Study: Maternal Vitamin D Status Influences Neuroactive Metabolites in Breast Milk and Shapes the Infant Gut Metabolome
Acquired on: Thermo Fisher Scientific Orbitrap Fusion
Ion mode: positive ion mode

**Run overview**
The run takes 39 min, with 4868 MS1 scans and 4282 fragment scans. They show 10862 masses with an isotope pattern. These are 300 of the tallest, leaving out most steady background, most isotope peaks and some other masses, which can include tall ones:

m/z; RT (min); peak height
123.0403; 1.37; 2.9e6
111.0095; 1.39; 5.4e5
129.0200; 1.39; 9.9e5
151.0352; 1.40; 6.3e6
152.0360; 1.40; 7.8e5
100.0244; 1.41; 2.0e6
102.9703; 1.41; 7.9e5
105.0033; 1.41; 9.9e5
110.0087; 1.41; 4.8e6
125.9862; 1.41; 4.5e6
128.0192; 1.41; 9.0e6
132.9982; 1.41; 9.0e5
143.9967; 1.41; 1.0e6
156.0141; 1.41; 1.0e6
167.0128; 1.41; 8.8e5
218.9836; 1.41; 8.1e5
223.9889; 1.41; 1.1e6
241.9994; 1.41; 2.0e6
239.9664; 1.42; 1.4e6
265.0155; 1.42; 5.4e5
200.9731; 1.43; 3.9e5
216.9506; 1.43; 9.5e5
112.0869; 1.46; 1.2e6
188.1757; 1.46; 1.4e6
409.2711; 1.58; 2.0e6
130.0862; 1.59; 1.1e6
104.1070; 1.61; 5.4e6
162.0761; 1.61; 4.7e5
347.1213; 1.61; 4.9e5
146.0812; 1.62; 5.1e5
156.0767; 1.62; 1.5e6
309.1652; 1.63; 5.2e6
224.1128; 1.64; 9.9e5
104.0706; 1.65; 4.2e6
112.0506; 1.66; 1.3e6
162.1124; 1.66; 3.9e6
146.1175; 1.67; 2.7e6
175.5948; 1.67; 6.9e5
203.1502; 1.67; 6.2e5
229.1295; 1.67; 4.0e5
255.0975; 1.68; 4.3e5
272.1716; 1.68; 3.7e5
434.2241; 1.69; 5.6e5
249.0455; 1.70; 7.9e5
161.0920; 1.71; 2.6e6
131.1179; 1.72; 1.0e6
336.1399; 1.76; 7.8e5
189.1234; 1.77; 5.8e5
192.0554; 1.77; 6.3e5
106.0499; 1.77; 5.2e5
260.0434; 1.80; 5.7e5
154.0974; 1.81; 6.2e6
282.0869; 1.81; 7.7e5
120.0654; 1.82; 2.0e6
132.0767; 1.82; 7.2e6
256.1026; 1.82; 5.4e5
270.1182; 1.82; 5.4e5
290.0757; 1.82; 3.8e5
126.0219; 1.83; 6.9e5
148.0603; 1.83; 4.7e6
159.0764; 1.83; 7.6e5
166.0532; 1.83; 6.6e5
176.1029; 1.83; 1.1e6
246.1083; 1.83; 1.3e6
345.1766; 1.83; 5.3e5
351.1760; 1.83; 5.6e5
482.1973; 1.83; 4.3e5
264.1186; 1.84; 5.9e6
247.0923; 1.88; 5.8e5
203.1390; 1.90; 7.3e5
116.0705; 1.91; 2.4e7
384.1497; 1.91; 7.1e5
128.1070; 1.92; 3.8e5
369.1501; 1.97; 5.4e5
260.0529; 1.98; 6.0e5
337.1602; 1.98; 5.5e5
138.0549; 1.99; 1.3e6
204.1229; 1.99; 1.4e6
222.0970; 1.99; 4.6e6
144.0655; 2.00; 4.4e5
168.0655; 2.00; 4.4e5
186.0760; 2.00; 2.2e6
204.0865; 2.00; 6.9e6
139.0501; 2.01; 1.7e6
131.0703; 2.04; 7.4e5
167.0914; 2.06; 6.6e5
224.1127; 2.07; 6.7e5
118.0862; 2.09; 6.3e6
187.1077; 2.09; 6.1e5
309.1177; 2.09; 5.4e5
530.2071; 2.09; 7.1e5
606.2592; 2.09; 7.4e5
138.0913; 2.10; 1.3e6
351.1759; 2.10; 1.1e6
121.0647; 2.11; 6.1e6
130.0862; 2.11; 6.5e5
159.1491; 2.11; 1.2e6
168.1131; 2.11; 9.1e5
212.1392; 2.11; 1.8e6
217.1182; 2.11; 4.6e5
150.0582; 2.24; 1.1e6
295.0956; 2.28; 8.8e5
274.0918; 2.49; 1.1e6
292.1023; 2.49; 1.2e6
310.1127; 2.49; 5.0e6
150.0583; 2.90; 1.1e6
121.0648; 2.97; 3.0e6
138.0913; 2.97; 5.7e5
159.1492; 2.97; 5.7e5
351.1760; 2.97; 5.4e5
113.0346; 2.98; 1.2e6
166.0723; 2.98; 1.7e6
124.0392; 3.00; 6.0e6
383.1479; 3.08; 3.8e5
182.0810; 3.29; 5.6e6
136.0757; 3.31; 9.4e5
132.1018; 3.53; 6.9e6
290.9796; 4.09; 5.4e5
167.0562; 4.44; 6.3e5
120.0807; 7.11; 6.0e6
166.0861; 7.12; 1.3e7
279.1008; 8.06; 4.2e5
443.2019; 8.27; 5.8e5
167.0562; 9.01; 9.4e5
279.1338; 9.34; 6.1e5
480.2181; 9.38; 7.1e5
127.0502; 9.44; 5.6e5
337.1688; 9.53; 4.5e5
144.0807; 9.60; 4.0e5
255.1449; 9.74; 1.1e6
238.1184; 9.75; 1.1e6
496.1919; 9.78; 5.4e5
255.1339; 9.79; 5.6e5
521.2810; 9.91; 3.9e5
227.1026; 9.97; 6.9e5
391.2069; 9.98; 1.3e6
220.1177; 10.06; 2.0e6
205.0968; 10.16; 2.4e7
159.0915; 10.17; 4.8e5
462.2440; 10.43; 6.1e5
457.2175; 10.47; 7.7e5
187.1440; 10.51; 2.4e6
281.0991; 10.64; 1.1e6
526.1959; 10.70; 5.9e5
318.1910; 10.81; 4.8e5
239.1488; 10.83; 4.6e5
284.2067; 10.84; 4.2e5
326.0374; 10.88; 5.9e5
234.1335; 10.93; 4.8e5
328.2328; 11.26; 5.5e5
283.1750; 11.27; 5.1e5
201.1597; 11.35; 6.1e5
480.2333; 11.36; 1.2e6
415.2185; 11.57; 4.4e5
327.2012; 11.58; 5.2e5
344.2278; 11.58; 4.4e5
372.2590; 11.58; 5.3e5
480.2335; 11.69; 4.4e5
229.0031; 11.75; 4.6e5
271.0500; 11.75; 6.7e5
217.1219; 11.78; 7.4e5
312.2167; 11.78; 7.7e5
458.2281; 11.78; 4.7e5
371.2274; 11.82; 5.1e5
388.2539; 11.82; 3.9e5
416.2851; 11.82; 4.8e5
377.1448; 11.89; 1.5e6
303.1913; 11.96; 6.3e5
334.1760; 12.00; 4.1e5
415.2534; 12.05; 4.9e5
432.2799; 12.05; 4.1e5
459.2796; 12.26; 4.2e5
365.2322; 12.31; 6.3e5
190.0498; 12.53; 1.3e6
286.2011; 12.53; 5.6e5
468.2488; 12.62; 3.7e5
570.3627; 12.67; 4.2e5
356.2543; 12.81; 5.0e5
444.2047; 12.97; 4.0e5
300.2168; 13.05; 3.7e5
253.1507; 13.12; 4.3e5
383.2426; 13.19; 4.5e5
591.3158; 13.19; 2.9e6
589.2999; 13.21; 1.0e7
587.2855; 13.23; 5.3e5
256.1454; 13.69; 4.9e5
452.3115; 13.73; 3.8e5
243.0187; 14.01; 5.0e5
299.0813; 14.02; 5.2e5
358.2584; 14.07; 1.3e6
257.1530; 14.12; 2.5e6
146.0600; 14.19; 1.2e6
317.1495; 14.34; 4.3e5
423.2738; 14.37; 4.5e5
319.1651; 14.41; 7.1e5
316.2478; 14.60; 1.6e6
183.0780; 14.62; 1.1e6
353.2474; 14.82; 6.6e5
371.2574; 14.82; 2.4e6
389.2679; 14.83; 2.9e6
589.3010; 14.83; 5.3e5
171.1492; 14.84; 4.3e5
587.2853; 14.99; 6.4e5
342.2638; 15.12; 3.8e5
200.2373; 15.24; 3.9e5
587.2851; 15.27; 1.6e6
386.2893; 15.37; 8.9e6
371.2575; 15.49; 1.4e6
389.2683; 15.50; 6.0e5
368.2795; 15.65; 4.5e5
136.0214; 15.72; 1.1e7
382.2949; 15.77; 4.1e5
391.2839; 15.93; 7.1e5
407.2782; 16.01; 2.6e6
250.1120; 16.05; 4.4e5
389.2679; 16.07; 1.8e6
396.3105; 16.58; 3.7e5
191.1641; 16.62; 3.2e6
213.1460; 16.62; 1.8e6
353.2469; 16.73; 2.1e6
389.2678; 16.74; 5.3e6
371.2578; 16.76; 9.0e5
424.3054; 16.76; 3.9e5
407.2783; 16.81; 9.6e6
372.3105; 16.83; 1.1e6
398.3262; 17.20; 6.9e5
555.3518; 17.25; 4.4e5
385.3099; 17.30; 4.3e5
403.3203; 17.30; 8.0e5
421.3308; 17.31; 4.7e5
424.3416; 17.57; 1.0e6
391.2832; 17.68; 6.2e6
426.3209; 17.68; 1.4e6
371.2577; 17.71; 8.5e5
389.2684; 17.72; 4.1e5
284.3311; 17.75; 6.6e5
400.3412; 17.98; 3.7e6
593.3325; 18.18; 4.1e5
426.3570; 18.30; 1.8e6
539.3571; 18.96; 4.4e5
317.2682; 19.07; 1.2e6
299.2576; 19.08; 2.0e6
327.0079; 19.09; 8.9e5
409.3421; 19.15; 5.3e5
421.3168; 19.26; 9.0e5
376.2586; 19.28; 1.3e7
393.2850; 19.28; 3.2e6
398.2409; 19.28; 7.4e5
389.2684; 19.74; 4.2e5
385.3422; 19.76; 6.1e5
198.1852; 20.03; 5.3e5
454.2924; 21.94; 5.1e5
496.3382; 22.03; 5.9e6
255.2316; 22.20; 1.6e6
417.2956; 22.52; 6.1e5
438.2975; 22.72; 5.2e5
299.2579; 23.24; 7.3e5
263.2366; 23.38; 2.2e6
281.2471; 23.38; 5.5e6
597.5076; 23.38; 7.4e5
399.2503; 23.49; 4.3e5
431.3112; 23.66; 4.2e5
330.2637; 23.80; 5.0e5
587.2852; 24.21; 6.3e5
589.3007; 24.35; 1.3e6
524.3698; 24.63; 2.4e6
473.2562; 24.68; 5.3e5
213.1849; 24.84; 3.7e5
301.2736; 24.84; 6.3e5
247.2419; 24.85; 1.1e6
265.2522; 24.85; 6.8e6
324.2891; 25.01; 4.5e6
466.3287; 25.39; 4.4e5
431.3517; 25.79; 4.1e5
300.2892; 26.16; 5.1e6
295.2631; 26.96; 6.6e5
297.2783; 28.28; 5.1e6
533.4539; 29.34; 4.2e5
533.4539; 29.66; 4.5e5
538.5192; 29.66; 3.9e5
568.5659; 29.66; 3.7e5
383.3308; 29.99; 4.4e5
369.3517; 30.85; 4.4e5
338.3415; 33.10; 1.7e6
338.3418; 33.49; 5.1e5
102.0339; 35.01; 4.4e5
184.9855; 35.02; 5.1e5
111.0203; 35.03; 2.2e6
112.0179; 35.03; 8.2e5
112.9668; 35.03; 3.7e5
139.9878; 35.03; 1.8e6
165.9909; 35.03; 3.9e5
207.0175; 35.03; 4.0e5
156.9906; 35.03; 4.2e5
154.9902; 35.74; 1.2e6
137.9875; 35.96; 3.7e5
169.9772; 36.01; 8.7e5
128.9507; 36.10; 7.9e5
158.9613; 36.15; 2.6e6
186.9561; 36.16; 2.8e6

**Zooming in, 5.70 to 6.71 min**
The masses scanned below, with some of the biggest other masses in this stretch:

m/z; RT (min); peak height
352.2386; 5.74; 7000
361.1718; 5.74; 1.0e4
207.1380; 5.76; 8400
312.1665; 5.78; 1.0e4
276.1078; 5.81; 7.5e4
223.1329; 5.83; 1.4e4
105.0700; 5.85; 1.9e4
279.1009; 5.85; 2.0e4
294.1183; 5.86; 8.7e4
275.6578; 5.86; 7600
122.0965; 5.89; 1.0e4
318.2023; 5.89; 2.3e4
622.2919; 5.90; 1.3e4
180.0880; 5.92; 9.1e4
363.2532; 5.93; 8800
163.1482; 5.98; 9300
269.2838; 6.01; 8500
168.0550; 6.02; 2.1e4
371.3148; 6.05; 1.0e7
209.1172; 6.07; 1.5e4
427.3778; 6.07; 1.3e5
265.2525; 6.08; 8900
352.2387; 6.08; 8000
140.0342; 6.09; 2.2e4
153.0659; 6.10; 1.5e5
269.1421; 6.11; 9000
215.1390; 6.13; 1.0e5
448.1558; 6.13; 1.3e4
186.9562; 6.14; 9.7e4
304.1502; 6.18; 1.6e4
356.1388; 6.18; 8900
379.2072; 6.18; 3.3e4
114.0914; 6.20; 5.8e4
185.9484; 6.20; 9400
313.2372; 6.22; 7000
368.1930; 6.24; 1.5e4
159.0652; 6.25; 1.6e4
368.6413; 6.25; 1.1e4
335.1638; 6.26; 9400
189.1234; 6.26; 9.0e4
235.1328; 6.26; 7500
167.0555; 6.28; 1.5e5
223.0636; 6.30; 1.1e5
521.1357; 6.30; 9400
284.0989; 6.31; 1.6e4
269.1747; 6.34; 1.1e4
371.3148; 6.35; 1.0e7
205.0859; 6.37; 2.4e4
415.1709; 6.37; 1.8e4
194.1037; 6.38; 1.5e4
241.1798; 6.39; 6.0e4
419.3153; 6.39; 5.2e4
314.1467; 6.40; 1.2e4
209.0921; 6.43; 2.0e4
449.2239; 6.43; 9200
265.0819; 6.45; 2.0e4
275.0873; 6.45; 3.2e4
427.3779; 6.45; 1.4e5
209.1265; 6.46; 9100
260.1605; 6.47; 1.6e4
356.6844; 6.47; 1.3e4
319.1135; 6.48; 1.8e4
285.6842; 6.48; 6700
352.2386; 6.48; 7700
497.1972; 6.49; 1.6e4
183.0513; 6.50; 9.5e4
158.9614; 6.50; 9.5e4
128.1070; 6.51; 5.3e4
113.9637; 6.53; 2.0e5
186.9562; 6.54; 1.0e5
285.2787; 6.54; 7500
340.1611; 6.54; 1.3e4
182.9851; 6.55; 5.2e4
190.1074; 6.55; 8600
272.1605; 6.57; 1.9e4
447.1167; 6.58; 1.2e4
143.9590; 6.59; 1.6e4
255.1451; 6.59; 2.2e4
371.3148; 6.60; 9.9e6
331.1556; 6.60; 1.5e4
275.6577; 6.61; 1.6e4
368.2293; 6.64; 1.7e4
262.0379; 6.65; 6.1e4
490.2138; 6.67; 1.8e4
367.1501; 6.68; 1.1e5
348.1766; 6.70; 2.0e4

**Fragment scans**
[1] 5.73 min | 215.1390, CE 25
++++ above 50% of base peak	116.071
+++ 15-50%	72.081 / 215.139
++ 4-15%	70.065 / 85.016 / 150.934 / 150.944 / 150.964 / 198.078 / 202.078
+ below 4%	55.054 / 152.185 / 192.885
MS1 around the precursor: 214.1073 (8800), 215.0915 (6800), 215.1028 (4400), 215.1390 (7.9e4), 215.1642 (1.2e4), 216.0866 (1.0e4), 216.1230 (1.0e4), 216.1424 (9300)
Neutral formula C10H18N2O3 ([M+H]+); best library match Valylproline, SMILES CC(C)C(N)C(=O)N1CCCC1C(=O)O. Isomers are not excluded.
Annotated peaks: 215.139 C10H19N2O3+ (precursor) | 116.071 C5H10NO2+ from *N1CCCC1C(=O)O | 72.081 C4H10N+ valine immonium | 70.065 C4H8N+ pyrrolinium (proline/pyrrolidine immonium) | 55.054 C4H7+

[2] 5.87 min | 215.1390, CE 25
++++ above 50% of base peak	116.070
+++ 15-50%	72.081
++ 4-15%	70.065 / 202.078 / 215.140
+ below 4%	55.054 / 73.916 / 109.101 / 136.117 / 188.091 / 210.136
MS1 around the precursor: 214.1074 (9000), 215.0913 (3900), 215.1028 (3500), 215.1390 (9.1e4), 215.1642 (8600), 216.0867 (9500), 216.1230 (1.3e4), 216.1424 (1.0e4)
[M+H]+ of C10H18N2O3; probably Valylproline, CC(C)C(N)C(=O)N1CCCC1C(=O)O or a near isomer.
Annotated peaks: 215.140 C10H19N2O3+ (precursor) | 116.070 C5H10NO2+ | 72.081 C4H10N+ | 70.065 C4H8N+

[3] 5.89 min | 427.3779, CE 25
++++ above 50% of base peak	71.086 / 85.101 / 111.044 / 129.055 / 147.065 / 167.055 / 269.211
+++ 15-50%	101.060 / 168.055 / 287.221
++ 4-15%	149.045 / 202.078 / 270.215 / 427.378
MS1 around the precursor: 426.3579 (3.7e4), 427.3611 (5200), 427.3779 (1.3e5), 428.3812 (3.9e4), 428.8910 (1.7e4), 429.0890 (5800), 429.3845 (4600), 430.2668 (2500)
C26H51O4+; most likely C26H50O4 as [M+H]+. No structure assigned.
Ranked candidates for C26H50O4 [M+H]+: 0.21 bis(8-methylnonyl) hexanedioate, CC(C)CCCCCCCOC(=O)CCCCC(=O)OCCCCCCCC(C)C | 0.05 didecyl hexanedioate, CCCCCCCCCCOC(=O)CCCCC(=O)OCCCCCCCCCC | 0.04 CC(C)CCCC(C)CCOC(=O)CCCCC(=O)OCCC(C)CCCC(C)C (in silico) | 0.04 bis(5-methyl-2-propan-2-ylhexyl) hexanedioate, CC(C)CCC(COC(=O)CCCCC(=O)OCC(CCC(C)C)C(C)C)C(C)C | 0.04 bis(2-ethyloctyl) hexanedioate, CCCCCCC(CC)COC(=O)CCCCC(=O)OCC(CC)CCCCCC | 0.62 something else
Annotated peaks: 427.378 C26H51O4+ (precursor) | 287.221 C16H31O4+ | 269.211 C16H29O3+ | 147.065 C6H11O4+ | 129.055 C6H9O3+ | 111.044 C6H7O2+ | 101.060 C5H9O2+ | 85.101 C6H13+ | 71.086 C5H11+

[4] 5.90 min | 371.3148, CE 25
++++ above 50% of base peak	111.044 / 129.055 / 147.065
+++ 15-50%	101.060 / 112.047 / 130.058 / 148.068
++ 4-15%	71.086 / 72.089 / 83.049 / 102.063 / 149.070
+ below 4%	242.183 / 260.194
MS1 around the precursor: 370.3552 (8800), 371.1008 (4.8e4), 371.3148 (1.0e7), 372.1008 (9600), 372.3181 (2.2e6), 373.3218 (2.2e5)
[M+H]+ of C22H42O4. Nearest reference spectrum Di(2-ethylhexyl) adipate, C(=O)(CCCCC(=O)OCC(CC)CCCC)OCC(CC)CCCC; the fit is partial, so an isomer is as likely.
Annotated peaks: 147.065 C6H11O4+ | 129.055 C6H9O3+ | 111.044 C6H7O2+ | 101.060 C5H9O2+ | 83.049 C5H7O+ | 71.086 C5H11+

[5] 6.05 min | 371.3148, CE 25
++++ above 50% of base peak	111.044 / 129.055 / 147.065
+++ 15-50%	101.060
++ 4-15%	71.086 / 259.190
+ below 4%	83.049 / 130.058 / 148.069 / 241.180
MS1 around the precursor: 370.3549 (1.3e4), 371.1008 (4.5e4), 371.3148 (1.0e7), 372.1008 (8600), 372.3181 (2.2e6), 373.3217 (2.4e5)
[M+H]+, C22H42O4, CCCCC(CC)COC(=O)CCCCC(=O)OCC(CC)CCCC, Di(2-ethylhexyl) adipate [level 2].
Annotated peaks: 259.190 C14H27O4+ from *OC(=O)CCCCC(=O)OCC(CC)CCCC | 241.180 C14H25O3+ from *C(=O)CCCCC(=O)OCC(CC)CCCC | 147.065 C6H11O4+ | 129.055 C6H9O3+ | 111.044 C6H7O2+ | 101.060 C5H9O2+ | 83.049 C5H7O+ | 71.086 C5H11+

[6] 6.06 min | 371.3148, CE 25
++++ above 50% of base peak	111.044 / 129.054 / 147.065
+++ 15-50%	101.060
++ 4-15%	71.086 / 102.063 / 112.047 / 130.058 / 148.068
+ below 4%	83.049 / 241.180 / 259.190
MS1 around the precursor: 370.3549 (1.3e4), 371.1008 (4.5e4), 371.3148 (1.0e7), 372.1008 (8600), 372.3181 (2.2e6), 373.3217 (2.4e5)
C22H42O4, seen as [M+H]+. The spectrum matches Di(2-ethylhexyl) adipate, CCCCC(CC)COC(=O)CCCCC(=O)OCC(CC)CCCC (MSI level 2). A positional isomer or stereoisomer could give the same spectrum.
Annotated peaks: 259.190 C14H27O4+ from *OC(=O)CCCCC(=O)OCC(CC)CCCC | 241.180 C14H25O3+ from *C(=O)CCCCC(=O)OCC(CC)CCCC | 147.065 C6H11O4+ | 129.054 C6H9O3+ | 111.044 C6H7O2+ | 101.060 C5H9O2+ | 83.049 C5H7O+ | 71.086 C5H11+

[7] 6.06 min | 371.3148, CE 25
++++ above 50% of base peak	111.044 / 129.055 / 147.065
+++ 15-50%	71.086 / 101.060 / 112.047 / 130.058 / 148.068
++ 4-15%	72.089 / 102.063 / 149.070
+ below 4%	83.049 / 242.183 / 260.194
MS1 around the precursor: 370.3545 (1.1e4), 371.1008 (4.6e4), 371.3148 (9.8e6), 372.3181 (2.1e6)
Level 3: C22H42O4 | [M+H]+ | Di(2-ethylhexyl) adipate or isomer | CCCCC(CC)COC(=O)CCCCC(=O)OCC(CC)CCCC.
Annotated peaks: 147.065 C6H11O4+ | 129.055 C6H9O3+ | 111.044 C6H7O2+ | 101.060 C5H9O2+ | 83.049 C5H7O+ | 71.086 C5H11+

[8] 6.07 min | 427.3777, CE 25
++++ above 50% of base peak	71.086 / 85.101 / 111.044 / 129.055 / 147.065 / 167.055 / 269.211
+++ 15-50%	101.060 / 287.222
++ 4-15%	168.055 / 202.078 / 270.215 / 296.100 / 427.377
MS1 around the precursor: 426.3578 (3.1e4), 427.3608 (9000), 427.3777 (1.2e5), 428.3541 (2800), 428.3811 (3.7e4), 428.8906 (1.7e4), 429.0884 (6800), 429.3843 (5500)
C26H51O4+; most likely C26H50O4 as [M+H]+. No structure assigned.
Ranked candidates for C26H50O4 [M+H]+: 0.21 bis(8-methylnonyl) hexanedioate, CC(C)CCCCCCCOC(=O)CCCCC(=O)OCCCCCCCC(C)C | 0.05 didecyl hexanedioate, CCCCCCCCCCOC(=O)CCCCC(=O)OCCCCCCCCCC | 0.04 CC(C)CCCC(C)CCOC(=O)CCCCC(=O)OCCC(C)CCCC(C)C (in silico) | 0.04 bis(5-methyl-2-propan-2-ylhexyl) hexanedioate, CC(C)CCC(COC(=O)CCCCC(=O)OCC(CCC(C)C)C(C)C)C(C)C | 0.04 bis(2-ethyloctyl) hexanedioate, CCCCCCC(CC)COC(=O)CCCCC(=O)OCC(CC)CCCCCC | 0.62 something else
Annotated peaks: 427.377 C26H51O4+ (precursor) | 287.222 C16H31O4+ | 269.211 C16H29O3+ | 147.065 C6H11O4+ | 129.055 C6H9O3+ | 111.044 C6H7O2+ | 101.060 C5H9O2+ | 85.101 C6H13+ | 71.086 C5H11+

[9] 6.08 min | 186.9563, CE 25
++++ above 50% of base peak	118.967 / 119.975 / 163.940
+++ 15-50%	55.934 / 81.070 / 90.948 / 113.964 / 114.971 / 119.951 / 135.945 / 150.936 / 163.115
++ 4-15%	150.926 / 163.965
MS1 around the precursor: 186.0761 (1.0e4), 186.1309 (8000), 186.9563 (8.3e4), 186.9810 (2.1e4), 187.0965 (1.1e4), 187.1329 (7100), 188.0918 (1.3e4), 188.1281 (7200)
Likely inorganic or metal-containing ion.

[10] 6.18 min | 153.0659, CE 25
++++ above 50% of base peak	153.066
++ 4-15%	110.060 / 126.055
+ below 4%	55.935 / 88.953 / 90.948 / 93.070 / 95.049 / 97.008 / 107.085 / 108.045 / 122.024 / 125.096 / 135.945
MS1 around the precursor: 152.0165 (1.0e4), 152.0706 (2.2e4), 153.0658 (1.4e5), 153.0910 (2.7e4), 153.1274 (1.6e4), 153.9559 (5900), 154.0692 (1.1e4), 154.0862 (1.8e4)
[M+H]+ of C7H8N2O2; best candidate, uncertain: N1-Methyl-2-pyridone-5-carboxamide, Cn1cc(C(N)=O)ccc1=O.
Ranked candidates: 0.68 N1-Methyl-2-pyridone-5-carboxamide, Cn1cc(C(N)=O)ccc1=O as [M+H]+ | 0.04 5-hydroxy-1-methylpyridin-1-ium-3-carboxamide, C[n+]1cc(O)cc(C(N)=O)c1 as [M]+ | 0.28 something else
Annotated peaks: 153.066 C7H9N2O2+ (precursor) | 126.055 C6H8NO2+ | 122.024 C6H4NO2+ | 110.060 C6H8NO+ | 108.045 C6H6NO+ | 95.049 C6H7O+

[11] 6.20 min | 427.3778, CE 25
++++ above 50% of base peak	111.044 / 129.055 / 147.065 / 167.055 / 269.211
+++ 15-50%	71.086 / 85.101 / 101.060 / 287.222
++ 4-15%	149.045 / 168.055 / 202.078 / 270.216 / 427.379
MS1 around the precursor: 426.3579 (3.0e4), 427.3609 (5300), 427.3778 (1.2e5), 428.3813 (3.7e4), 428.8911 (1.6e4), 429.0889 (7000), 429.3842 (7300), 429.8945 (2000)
C26H51O4+; most likely C26H50O4 as [M+H]+. No structure assigned.
Ranked candidates for C26H50O4 [M+H]+: 0.21 bis(8-methylnonyl) hexanedioate, CC(C)CCCCCCCOC(=O)CCCCC(=O)OCCCCCCCC(C)C | 0.05 didecyl hexanedioate, CCCCCCCCCCOC(=O)CCCCC(=O)OCCCCCCCCCC | 0.04 CC(C)CCCC(C)CCOC(=O)CCCCC(=O)OCCC(C)CCCC(C)C (in silico) | 0.04 bis(5-methyl-2-propan-2-ylhexyl) hexanedioate, CC(C)CCC(COC(=O)CCCCC(=O)OCC(CCC(C)C)C(C)C)C(C)C | 0.04 bis(2-ethyloctyl) hexanedioate, CCCCCCC(CC)COC(=O)CCCCC(=O)OCC(CC)CCCCCC | 0.62 something else
Annotated peaks: 427.379 C26H51O4+ (precursor) | 287.222 C16H31O4+ | 269.211 C16H29O3+ | 147.065 C6H11O4+ | 129.055 C6H9O3+ | 111.044 C6H7O2+ | 101.060 C5H9O2+ | 85.101 C6H13+ | 71.086 C5H11+

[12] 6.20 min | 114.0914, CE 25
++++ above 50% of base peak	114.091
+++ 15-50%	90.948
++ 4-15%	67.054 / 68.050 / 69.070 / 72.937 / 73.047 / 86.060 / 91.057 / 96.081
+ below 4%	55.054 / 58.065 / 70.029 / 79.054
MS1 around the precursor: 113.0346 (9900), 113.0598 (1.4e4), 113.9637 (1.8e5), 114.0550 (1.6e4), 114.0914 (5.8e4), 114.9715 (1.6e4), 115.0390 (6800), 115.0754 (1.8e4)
C6H12NO+; most likely C6H11NO as [M+H]+. No structure assigned. The spectrum may be mixed.

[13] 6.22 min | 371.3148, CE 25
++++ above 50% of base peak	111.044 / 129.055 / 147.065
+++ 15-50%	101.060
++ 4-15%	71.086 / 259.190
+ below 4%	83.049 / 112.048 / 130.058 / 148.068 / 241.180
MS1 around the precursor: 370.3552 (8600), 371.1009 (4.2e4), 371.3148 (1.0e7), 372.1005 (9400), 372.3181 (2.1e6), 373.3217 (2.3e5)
Level 2: Di(2-ethylhexyl) adipate | C22H42O4 | [M+H]+ | CCCCC(CC)COC(=O)CCCCC(=O)OCC(CC)CCCC Isomers are not excluded.
Annotated peaks: 259.190 C14H27O4+ from *OC(=O)CCCCC(=O)OCC(CC)CCCC | 241.180 C14H25O3+ from *C(=O)CCCCC(=O)OCC(CC)CCCC | 147.065 C6H11O4+ | 129.055 C6H9O3+ | 111.044 C6H7O2+ | 101.060 C5H9O2+ | 83.049 C5H7O+ | 71.086 C5H11+

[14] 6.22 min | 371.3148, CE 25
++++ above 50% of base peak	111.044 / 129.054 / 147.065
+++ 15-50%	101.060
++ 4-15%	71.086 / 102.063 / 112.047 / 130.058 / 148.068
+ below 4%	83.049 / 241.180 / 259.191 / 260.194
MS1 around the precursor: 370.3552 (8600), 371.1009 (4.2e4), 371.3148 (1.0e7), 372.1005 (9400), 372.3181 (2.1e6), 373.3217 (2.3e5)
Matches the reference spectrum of Di(2-ethylhexyl) adipate. Formula C22H42O4, ion [M+H]+, structure CCCCC(CC)COC(=O)CCCCC(=O)OCC(CC)CCCC.
Annotated peaks: 259.191 C14H27O4+ from *OC(=O)CCCCC(=O)OCC(CC)CCCC | 241.180 C14H25O3+ from *C(=O)CCCCC(=O)OCC(CC)CCCC | 147.065 C6H11O4+ | 129.054 C6H9O3+ | 111.044 C6H7O2+ | 101.060 C5H9O2+ | 83.049 C5H7O+ | 71.086 C5H11+

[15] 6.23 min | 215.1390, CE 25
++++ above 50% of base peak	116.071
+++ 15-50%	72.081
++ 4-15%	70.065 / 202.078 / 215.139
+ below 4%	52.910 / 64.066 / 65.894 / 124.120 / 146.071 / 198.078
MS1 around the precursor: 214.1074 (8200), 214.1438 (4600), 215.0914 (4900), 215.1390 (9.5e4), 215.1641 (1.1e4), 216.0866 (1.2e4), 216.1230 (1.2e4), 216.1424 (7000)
[M+H]+ of C10H18N2O3; probably Valylproline, CC(C)C(N)C(=O)N1CCCC1C(=O)O or a near isomer. Likely class: Carboxylic acids and derivatives.
Annotated peaks: 215.139 C10H19N2O3+ (precursor) | 116.071 C5H10NO2+ | 72.081 C4H10N+ | 70.065 C4H8N+

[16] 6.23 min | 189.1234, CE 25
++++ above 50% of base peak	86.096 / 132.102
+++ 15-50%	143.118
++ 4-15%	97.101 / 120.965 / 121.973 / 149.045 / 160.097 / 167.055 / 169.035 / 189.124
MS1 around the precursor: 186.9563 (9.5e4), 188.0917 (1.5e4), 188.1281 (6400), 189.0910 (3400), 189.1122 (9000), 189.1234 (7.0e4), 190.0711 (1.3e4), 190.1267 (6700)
C8H17N2O3+; most likely C8H16N2O3 as [M+H]+. No structure assigned.
Ranked candidates for C8H16N2O3 [M+H]+: 0.08 Gly-Ile, CCC(C)C(NC(=O)CN)C(=O)O | 0.08 Gly-Leu, CC(C)CC(NC(=O)CN)C(=O)O | 0.84 something else
Annotated peaks: 189.124 C8H17N2O3+ (precursor) | 160.097 C7H14NO3+ | 143.118 C7H15N2O+ | 132.102 C6H14NO2+ | 97.101 C7H13+ | 86.096 C5H12N+

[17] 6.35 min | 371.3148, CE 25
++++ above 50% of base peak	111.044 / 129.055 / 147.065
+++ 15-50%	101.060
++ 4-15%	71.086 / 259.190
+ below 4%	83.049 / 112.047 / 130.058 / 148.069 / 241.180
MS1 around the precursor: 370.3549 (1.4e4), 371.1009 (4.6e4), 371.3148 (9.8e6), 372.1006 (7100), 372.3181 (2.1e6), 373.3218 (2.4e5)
Neutral formula C22H42O4 ([M+H]+); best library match Di(2-ethylhexyl) adipate, SMILES CCCCC(CC)COC(=O)CCCCC(=O)OCC(CC)CCCC.
Annotated peaks: 259.190 C14H27O4+ from *OC(=O)CCCCC(=O)OCC(CC)CCCC | 241.180 C14H25O3+ from *C(=O)CCCCC(=O)OCC(CC)CCCC | 147.065 C6H11O4+ | 129.055 C6H9O3+ | 111.044 C6H7O2+ | 101.060 C5H9O2+ | 83.049 C5H7O+ | 71.086 C5H11+

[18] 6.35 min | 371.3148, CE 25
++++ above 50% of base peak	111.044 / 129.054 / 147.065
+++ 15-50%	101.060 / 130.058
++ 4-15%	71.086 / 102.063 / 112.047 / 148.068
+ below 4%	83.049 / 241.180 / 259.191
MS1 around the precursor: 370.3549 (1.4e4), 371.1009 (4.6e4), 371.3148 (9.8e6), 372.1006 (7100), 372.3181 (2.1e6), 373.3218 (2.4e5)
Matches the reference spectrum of Di(2-ethylhexyl) adipate. Formula C22H42O4, ion [M+H]+, structure CCCCC(CC)COC(=O)CCCCC(=O)OCC(CC)CCCC.
Annotated peaks: 259.191 C14H27O4+ from *OC(=O)CCCCC(=O)OCC(CC)CCCC | 241.180 C14H25O3+ from *C(=O)CCCCC(=O)OCC(CC)CCCC | 147.065 C6H11O4+ | 129.054 C6H9O3+ | 111.044 C6H7O2+ | 101.060 C5H9O2+ | 83.049 C5H7O+ | 71.086 C5H11+

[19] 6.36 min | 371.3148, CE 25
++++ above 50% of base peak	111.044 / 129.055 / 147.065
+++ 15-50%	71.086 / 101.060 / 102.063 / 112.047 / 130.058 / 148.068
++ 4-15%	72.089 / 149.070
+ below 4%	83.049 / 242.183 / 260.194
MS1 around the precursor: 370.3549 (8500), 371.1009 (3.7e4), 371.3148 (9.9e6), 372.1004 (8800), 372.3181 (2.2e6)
Level 3: C22H42O4 | [M+H]+ | Di(2-ethylhexyl) adipate or isomer | C(CCC)C(CC)COC(=O)CCCCC(=O)OCC(CC)CCCC.
Annotated peaks: 147.065 C6H11O4+ | 129.055 C6H9O3+ | 111.044 C6H7O2+ | 101.060 C5H9O2+ | 83.049 C5H7O+ | 71.086 C5H11+

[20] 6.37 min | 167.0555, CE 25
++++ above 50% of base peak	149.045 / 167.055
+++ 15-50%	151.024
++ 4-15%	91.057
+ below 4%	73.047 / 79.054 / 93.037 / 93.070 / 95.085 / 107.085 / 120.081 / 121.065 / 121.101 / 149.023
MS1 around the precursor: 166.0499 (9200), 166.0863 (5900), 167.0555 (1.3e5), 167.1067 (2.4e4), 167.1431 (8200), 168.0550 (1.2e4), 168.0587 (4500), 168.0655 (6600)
Likely siloxane background ion.

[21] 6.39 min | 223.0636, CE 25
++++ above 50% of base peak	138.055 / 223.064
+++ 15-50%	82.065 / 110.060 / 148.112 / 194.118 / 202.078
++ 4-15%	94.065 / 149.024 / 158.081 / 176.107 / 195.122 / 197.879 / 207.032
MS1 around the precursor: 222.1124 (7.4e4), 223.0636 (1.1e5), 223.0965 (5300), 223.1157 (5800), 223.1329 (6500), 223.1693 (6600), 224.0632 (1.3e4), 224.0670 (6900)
Small ions: 110.060 C6H8NO+, 94.065 C6H8N+, 82.065 C5H8N+. Formula: undetermined. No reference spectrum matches.

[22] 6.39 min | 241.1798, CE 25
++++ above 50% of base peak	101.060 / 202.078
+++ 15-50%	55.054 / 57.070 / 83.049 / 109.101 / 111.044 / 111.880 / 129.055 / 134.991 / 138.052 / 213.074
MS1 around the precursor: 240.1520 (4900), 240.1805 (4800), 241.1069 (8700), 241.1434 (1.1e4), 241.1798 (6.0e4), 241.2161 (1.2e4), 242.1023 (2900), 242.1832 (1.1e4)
Composition C14H25O3+; not identified further.
Annotated peaks: 129.055 C6H9O3+ | 111.044 C6H7O2+ | 109.101 C8H13+ | 101.060 C5H9O2+ | 83.049 C5H7O+ | 57.070 C4H9+ | 55.054 C4H7+

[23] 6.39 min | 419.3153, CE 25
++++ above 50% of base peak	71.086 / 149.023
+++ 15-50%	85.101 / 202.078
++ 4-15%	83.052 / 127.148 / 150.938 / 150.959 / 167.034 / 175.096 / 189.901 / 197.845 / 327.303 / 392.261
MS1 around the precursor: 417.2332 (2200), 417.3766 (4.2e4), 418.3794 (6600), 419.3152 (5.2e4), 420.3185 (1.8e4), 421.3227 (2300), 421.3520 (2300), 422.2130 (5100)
[M+H]+ of C26H42O4; probably Diisononyl phthalate, CC(C)CCCCCCOC(=O)c1ccccc1C(=O)OCCCCCCC(C)C or a near isomer.
Ranked candidates for C26H42O4 [M+H]+: 0.20 Diisononyl phthalate, CC(C)CCCCCCOC(=O)c1ccccc1C(=O)OCCCCCCC(C)C | 0.09 Bis(3,5,5-trimethylhexyl) phthalate, CC(CCOC(=O)c1ccccc1C(=O)OCCC(C)CC(C)(C)C)CC(C)(C)C | 0.05 bis(2,4-dimethylheptyl) benzene-1,2-dicarboxylate, CCCC(C)CC(C)COC(=O)c1ccccc1C(=O)OCC(C)CC(C)CCC | 0.04 Dinonyl phthalate, CCCCCCCCCOC(=O)c1ccccc1C(=O)OCCCCCCCCC | 0.62 something else
Annotated peaks: 175.096 C8H15O4+ | 167.034 C8H7O4+ | 149.023 C8H5O3+ | 127.148 C9H19+ | 85.101 C6H13+ | 71.086 C5H11+

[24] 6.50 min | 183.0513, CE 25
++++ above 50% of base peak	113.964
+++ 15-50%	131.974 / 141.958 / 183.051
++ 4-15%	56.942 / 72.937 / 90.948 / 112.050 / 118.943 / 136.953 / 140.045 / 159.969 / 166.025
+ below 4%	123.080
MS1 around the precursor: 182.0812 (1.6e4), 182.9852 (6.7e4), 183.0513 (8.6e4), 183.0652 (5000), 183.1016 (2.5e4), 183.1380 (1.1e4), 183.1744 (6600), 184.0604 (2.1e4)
Composition C6H7N4O3+; not identified further. This scan alone may not settle the call. Much of the strong signal is not assigned to this ion. The spectrum may be mixed.

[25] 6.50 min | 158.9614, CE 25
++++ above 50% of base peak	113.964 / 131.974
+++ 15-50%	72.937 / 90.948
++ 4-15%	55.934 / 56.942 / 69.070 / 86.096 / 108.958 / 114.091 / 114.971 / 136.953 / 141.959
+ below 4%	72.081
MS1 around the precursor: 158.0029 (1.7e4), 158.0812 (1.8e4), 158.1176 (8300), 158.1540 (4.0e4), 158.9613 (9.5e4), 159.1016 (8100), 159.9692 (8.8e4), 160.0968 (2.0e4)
Likely salt cluster ion.

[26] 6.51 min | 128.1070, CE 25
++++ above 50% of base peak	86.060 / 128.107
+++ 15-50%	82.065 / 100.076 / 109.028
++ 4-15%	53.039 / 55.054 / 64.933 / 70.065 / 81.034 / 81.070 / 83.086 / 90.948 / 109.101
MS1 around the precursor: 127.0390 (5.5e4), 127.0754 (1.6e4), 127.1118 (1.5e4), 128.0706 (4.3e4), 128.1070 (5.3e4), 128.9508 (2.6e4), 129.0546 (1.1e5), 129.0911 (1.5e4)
Composition C7H14NO+; not identified further.
Annotated peaks: 128.107 C7H14NO+ (precursor) | 100.076 C5H10NO+ | 86.060 C4H8NO+ | 83.086 C6H11+ | 82.065 C5H8N+ | 81.070 C6H9+ | 70.065 C4H8N+ | 55.054 C4H7+ | 53.039 C4H5+

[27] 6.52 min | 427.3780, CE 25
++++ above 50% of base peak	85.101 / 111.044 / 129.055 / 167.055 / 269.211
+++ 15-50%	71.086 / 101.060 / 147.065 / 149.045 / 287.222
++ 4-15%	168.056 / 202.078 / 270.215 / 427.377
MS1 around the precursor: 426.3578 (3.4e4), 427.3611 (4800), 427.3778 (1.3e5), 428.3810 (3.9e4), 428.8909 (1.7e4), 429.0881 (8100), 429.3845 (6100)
C26H51O4+; most likely C26H50O4 as [M+H]+. No structure assigned. Likely class: Fatty Acyls.
Ranked candidates for C26H50O4 [M+H]+: 0.21 bis(8-methylnonyl) hexanedioate, CC(C)CCCCCCCOC(=O)CCCCC(=O)OCCCCCCCC(C)C | 0.05 didecyl hexanedioate, CCCCCCCCCCOC(=O)CCCCC(=O)OCCCCCCCCCC | 0.04 CC(C)CCCC(C)CCOC(=O)CCCCC(=O)OCCC(C)CCCC(C)C (in silico) | 0.04 bis(5-methyl-2-propan-2-ylhexyl) hexanedioate, CC(C)CCC(COC(=O)CCCCC(=O)OCC(CCC(C)C)C(C)C)C(C)C | 0.04 bis(2-ethyloctyl) hexanedioate, CCCCCCC(CC)COC(=O)CCCCC(=O)OCC(CC)CCCCCC | 0.62 something else
Annotated peaks: 427.377 C26H51O4+ (precursor) | 287.222 C16H31O4+ | 269.211 C16H29O3+ | 147.065 C6H11O4+ | 129.055 C6H9O3+ | 111.044 C6H7O2+ | 101.060 C5H9O2+ | 85.101 C6H13+ | 71.086 C5H11+

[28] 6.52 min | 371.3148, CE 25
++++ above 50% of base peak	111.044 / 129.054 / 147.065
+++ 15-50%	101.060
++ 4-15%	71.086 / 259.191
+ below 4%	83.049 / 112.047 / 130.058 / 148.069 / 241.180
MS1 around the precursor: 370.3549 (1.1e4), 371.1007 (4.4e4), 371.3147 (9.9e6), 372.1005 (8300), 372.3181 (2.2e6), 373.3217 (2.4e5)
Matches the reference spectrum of Di(2-ethylhexyl) adipate. Formula C22H42O4, ion [M+H]+, structure C(CC)(CCCC)COC(=O)CCCCC(=O)OCC(CC)CCCC.
Annotated peaks: 259.191 C14H27O4+ from *OC(=O)CCCCC(=O)OCC(CC)CCCC | 241.180 C14H25O3+ from *C(=O)CCCCC(=O)OCC(CC)CCCC | 147.065 C6H11O4+ | 129.054 C6H9O3+ | 111.044 C6H7O2+ | 101.060 C5H9O2+ | 83.049 C5H7O+ | 71.086 C5H11+

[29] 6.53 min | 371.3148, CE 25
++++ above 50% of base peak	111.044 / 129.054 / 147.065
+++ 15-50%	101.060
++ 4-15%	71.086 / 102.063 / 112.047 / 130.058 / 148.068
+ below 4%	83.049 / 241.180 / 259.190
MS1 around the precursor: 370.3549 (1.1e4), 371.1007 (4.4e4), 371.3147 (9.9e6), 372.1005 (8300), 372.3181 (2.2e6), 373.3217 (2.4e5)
[M+H]+ of Di(2-ethylhexyl) adipate (C22H42O4); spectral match. CCCCC(CC)COC(=O)CCCCC(=O)OCC(CC)CCCC.
Annotated peaks: 259.190 C14H27O4+ from *OC(=O)CCCCC(=O)OCC(CC)CCCC | 241.180 C14H25O3+ from *C(=O)CCCCC(=O)OCC(CC)CCCC | 147.065 C6H11O4+ | 129.054 C6H9O3+ | 111.044 C6H7O2+ | 101.060 C5H9O2+ | 83.049 C5H7O+ | 71.086 C5H11+

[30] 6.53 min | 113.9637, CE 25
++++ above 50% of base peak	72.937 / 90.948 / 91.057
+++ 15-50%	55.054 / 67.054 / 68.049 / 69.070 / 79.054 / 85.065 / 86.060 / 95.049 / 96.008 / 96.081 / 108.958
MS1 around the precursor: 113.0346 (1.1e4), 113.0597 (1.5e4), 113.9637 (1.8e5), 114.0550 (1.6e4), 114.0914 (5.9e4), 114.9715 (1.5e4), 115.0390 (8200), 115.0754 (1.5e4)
Formula: undetermined. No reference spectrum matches.

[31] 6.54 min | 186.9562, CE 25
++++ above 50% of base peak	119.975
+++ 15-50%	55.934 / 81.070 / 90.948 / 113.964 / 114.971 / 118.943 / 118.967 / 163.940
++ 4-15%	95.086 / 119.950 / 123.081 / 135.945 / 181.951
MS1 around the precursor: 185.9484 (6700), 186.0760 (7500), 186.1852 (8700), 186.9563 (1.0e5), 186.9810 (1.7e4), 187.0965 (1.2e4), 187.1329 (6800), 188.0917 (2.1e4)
Likely inorganic or metal-containing ion.

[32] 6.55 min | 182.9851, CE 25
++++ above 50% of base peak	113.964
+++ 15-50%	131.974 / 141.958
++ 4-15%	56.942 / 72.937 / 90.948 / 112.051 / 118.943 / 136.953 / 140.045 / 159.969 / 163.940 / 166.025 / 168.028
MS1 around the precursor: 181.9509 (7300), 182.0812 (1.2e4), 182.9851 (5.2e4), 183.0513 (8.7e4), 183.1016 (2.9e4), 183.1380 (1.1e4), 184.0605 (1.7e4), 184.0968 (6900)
Likely inorganic or metal-containing ion. The spectrum may be mixed.

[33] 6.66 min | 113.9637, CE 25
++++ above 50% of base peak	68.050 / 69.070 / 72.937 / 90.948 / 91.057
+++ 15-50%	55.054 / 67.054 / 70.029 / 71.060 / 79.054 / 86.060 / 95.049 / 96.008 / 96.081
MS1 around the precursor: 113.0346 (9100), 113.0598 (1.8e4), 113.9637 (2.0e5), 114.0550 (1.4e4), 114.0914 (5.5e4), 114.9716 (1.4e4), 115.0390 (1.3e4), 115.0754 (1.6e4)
Formula: undetermined. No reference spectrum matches.

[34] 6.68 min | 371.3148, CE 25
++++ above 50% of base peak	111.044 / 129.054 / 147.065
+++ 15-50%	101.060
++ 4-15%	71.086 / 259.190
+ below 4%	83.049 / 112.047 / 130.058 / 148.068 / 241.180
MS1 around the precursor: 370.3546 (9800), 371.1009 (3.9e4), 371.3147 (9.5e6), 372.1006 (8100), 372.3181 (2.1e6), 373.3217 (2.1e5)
Putatively Di(2-ethylhexyl) adipate (C22H42O4, [M+H]+): CCCCC(CC)COC(=O)CCCCC(=O)OCC(CC)CCCC No standard was run, so an isomer is possible.
Annotated peaks: 259.190 C14H27O4+ from *OC(=O)CCCCC(=O)OCC(CC)CCCC | 241.180 C14H25O3+ from *C(=O)CCCCC(=O)OCC(CC)CCCC | 147.065 C6H11O4+ | 129.054 C6H9O3+ | 111.044 C6H7O2+ | 101.060 C5H9O2+ | 83.049 C5H7O+ | 71.086 C5H11+

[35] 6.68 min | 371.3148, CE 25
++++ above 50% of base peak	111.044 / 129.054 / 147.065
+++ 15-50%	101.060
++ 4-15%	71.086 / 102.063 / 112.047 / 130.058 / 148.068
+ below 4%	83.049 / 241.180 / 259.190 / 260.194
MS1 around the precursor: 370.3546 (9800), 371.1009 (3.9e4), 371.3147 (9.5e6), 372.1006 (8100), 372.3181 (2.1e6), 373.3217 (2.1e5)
[M+H]+, C22H42O4, CCCCC(CC)COC(=O)CCCCC(=O)OCC(CC)CCCC, Di(2-ethylhexyl) adipate [level 2] Stereochemistry is not determined.
Annotated peaks: 259.190 C14H27O4+ from *OC(=O)CCCCC(=O)OCC(CC)CCCC | 241.180 C14H25O3+ from *C(=O)CCCCC(=O)OCC(CC)CCCC | 147.065 C6H11O4+ | 129.054 C6H9O3+ | 111.044 C6H7O2+ | 101.060 C5H9O2+ | 83.049 C5H7O+ | 71.086 C5H11+

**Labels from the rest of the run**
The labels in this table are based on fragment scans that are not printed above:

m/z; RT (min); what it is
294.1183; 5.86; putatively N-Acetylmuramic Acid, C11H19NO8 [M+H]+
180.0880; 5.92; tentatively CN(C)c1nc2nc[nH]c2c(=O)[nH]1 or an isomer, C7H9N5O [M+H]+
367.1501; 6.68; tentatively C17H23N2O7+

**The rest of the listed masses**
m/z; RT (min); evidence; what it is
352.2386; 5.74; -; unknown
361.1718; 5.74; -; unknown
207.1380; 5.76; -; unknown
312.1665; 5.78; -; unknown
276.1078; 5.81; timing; probably [M+H-H2O]+ of the molecule that gives 294.1183 (putatively N-Acetylmuramic Acid)
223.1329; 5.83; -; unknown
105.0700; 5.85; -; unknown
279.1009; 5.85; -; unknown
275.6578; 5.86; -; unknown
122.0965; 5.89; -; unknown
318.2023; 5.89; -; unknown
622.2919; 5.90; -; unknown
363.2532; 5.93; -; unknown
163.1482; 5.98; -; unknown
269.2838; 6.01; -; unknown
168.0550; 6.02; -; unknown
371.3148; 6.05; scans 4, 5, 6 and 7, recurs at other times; putatively Di(2-ethylhexyl) adipate, C22H42O4 [M+H]+, usually a lab contaminant (perhaps background, or a peak's tail)
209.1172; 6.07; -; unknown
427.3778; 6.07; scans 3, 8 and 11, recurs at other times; probably C26H50O4 [M+H]+ (perhaps background, or a peak's tail)
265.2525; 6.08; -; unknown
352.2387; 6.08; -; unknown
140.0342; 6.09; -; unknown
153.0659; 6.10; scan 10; tentatively N1-Methyl-2-pyridone-5-carboxamide, C7H8N2O2 [M+H]+
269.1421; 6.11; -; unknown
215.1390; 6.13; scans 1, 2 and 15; putatively Valylproline, C10H18N2O3 [M+H]+
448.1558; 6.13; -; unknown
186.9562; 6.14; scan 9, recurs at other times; probably an inorganic or metal-containing ion (perhaps background, or a peak's tail)
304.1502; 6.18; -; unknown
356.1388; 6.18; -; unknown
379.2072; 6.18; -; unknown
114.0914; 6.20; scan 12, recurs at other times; probably C6H11NO [M+H]+ (the spectrum may be mixed) (perhaps background, or a peak's tail)
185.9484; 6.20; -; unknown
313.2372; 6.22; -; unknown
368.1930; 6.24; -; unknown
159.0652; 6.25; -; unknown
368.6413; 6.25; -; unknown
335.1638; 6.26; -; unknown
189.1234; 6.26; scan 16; probably C8H16N2O3 [M+H]+
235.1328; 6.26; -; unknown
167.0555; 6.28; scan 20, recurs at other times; probably a siloxane background ion (perhaps background, or a peak's tail)
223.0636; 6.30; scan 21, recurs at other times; unknown (perhaps background, or a peak's tail)
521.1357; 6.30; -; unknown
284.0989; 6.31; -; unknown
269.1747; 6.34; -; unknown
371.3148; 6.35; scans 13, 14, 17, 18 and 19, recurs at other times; putatively Di(2-ethylhexyl) adipate, C22H42O4 [M+H]+, usually a lab contaminant (perhaps background, or a peak's tail)
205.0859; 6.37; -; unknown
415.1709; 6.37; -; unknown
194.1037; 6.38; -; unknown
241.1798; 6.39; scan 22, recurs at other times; C14H25O3+ (perhaps background, or a peak's tail)
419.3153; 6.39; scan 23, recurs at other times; likely Diisononyl phthalate or an isomer, C26H42O4 [M+H]+, usually a lab contaminant (perhaps background, or a peak's tail)
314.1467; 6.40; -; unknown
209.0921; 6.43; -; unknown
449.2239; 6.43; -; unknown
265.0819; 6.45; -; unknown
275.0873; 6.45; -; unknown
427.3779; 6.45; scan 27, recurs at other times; probably C26H50O4 [M+H]+ (perhaps background, or a peak's tail)
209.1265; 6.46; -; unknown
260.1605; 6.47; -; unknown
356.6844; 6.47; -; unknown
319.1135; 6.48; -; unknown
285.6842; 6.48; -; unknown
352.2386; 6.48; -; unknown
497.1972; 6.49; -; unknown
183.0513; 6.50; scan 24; probably C6H7N4O3+ (the spectrum may be mixed)
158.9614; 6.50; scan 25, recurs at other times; probably a salt cluster ion (perhaps background, or a peak's tail)
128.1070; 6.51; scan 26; C7H14NO+
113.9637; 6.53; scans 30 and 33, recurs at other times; unknown (perhaps background, or a peak's tail)
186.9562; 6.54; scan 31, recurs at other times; probably an inorganic or metal-containing ion (perhaps background, or a peak's tail)
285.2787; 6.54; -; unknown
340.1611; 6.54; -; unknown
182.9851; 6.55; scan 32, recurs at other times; probably an inorganic or metal-containing ion (perhaps background, or a peak's tail)
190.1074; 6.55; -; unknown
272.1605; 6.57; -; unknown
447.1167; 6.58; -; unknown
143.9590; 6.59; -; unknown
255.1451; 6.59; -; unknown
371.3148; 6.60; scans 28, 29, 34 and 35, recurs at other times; putatively Di(2-ethylhexyl) adipate, C22H42O4 [M+H]+, usually a lab contaminant (perhaps background, or a peak's tail)
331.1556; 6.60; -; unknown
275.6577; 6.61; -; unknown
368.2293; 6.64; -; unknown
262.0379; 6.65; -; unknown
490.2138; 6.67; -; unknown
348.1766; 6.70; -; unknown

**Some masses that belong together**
- At 5.86 min, 2 masses probably come from one molecule, putatively N-Acetylmuramic Acid (C11H19NO8): 294.1183 [M+H]+ and 276.1078 [M+H-H2O]+.